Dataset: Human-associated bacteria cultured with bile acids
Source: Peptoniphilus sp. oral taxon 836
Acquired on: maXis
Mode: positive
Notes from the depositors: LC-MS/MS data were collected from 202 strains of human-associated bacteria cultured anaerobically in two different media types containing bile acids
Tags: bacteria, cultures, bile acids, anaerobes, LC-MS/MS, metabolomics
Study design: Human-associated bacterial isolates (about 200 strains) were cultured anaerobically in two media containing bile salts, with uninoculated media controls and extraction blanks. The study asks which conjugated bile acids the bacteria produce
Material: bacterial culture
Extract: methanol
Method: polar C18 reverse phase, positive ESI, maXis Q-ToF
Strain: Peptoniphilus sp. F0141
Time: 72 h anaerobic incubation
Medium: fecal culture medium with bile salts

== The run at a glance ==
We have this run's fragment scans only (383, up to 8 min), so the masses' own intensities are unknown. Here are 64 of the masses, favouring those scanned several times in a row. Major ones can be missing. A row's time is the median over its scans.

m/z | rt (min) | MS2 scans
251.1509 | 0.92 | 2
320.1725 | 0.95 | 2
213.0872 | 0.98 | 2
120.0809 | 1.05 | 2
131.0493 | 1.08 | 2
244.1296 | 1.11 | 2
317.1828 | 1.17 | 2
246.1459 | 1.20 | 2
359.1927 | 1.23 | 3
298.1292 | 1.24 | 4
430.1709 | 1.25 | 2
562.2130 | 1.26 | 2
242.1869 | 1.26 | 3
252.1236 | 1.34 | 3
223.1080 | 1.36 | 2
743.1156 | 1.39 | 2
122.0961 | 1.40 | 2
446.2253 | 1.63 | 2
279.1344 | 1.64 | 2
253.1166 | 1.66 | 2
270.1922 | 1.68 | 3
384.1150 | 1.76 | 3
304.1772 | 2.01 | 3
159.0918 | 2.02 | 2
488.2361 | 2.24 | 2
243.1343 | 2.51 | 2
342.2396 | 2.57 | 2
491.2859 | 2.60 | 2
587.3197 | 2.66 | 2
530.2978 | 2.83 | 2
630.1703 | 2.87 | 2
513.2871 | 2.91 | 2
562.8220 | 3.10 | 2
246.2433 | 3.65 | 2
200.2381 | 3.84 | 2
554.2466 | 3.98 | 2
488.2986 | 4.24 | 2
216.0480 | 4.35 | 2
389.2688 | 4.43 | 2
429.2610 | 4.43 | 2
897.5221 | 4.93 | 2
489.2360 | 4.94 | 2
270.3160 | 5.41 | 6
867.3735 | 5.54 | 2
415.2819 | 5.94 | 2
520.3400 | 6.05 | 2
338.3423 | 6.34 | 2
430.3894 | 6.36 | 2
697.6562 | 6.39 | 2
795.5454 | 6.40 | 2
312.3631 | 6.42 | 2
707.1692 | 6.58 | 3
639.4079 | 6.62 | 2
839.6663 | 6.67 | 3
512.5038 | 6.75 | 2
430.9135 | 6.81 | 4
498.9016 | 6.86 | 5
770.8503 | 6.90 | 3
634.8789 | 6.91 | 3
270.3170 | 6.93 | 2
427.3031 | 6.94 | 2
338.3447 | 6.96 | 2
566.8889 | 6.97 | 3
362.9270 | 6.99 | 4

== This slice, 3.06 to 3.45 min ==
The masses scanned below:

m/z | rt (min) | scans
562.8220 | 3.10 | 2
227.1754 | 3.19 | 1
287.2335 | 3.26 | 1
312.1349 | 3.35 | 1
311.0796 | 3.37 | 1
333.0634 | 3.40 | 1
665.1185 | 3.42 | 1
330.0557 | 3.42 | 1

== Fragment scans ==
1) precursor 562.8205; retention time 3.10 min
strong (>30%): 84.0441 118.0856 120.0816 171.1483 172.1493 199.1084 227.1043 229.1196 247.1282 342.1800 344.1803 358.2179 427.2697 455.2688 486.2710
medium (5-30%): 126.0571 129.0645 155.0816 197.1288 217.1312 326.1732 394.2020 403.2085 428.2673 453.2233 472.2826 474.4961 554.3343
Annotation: Low-mass fragments fit 120.0816 C8H10N+, 118.0856 C5H12NO2+, 84.0441 C4H6NO+.

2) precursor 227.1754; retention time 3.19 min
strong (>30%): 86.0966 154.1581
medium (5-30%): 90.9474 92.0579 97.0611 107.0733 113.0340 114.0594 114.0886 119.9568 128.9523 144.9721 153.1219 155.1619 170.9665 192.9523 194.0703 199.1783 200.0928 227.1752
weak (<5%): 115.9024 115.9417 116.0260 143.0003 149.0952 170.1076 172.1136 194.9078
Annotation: Likely formula C12H22N2O2 ([M+H]+, ion C12H23N2O2+). Likely class: Carboxylic acids and derivatives.
Chance of each structure for C12H22N2O2 [M+H]+:
Cyclo(L-leucyl-leucyl), CC(C)CC1NC(=O)C(CC(C)C)NC1=O (0.21)
Cyclo-(Leu-Ile), CCC(C)C1N=C(O)C(CC(C)C)N=C1O (0.10)
cyclo(L-isoleucyl-isoleucyl), CCC(C)C1NC(=O)C(C(C)CC)NC1=O (0.03)
something else (0.66)
Assigned peaks:
227.1752 = C12H23N2O2+ (precursor)
154.1581 = C10H20N+
149.0952 = C10H13O+
113.0340 = C4H5N2O2+
86.0966 = C5H12N+

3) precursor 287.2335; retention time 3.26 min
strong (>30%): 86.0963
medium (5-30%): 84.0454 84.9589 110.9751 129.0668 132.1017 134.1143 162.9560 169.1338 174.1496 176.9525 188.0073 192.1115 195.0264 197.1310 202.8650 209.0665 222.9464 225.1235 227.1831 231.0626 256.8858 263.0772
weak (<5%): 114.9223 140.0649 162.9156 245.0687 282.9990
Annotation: Ion formula probably C15H31N2O3+. Likely class: Carboxylic acids and derivatives.
Chance of each structure for C15H30N2O3 [M+H]+:
CCC(C)C(NC(=O)NC(C)CCCC(C)C)C(=O)O (0.37)
4-methyl-2-(octan-2-ylcarbamoylamino)pentanoic acid, CCCCCCC(C)NC(=O)NC(CC(C)C)C(=O)O (0.04)
3-methyl-2-(octylcarbamoylamino)pentanoic acid, CCCCCCCCNC(=O)NC(C(=O)O)C(C)CC (0.03)
something else (0.56)
Assigned peaks:
174.1496 = C9H20NO2+
169.1338 = C9H17N2O+
132.1017 = C6H14NO2+
129.0668 = C5H9N2O2+
86.0963 = C5H12N+

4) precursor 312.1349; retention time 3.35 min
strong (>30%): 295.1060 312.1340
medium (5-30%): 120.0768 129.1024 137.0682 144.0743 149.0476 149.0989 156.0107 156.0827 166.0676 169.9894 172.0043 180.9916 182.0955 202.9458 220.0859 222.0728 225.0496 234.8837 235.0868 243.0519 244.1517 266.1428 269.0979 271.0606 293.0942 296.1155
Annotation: Ion formula probably C17H18N3O3+.

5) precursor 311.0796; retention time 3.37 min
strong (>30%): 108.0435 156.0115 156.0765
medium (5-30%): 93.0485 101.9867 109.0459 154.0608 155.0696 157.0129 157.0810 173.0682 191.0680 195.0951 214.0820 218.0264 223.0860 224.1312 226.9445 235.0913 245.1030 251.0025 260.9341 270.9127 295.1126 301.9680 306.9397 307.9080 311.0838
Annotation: Tentative: Sulfadimethoxine (C12H14N4O4S, [M+H]+), COc1cc(NS(=O)(=O)c2ccc(N)cc2)nc(OC)n1, or a close isomer. Alternative with the same formula: Sulfadoxine (COc1ncnc(NS(=O)(=O)c2ccc(N)cc2)c1OC). Class: Benzenoids > Benzene and substituted derivatives.
Assigned peaks:
311.0838 = C12H15N4O4S+ (precursor)
245.1030 = C12H13N4O2+
218.0264 = C11H8NO2S+
156.0765 = C6H10N3O2+
156.0115 = C6H6NO2S+
155.0696 = C8H11O3+
154.0608 = C6H8N3O2+
108.0435 = C6H6NO+

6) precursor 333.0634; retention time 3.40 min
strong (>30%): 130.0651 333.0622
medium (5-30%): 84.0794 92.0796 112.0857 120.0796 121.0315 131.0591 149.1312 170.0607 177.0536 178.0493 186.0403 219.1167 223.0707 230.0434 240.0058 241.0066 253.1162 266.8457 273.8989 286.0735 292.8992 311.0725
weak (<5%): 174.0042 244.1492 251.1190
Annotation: Elutes with scan 5, and the two masses fit one molecule, C12H14N4O4S, as [M+H]+ there and [M+Na]+ here. Tentatively Sulfadimethoxine, COc1cc(NS(=O)(=O)c2ccc(N)cc2)nc(OC)n1 or a related isomer (C12H14N4O4S, [M+Na]+). This ion alone may not settle the call.
Assigned peaks:
333.0622 = C12H14N4NaO4S+ (precursor)
240.0058 = C6H7N3NaO4S+
223.0707 = C10H11N2O4+
186.0403 = C8H7N2NaO2+•
178.0493 = C9H8NO3+
130.0651 = C9H8N+
121.0315 = C4H9O2S+

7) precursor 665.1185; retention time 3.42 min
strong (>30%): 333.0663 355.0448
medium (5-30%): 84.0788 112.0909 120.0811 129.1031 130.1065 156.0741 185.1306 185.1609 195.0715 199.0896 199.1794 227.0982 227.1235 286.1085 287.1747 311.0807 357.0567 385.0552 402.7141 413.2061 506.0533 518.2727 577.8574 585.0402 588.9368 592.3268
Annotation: Low-mass fragments fit 129.1031 C6H13N2O+, 120.0811 C8H10N+.

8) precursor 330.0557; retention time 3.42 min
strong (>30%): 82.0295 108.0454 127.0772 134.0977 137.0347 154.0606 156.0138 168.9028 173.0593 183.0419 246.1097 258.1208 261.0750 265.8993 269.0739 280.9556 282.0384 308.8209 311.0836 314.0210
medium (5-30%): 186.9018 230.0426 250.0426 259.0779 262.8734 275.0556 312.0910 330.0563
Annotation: Low-mass fragments fit 154.0606 C6H8N3O2+, 82.0295 C4H4NO+.

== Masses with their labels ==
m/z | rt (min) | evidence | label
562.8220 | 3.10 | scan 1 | no label
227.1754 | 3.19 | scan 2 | probably C12H22N2O2 [M+H]+
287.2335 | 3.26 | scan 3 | tentatively C15H31N2O3+
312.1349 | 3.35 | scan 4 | tentatively C17H18N3O3+
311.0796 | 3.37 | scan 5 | tentatively Sulfadimethoxine or an isomer, C12H14N4O4S [M+H]+, often an added standard
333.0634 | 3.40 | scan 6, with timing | probably [M+Na]+ of the molecule that gives 311.0796 (tentatively Sulfadimethoxine or an isomer), often an added standard
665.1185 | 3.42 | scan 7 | no label
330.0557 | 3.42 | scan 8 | no label

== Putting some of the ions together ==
- At 3.37 min, 2 masses probably come from one molecule, tentatively Sulfadimethoxine or an isomer (C12H14N4O4S), often an added standard: 311.0796 [M+H]+ and 333.0634 [M+Na]+.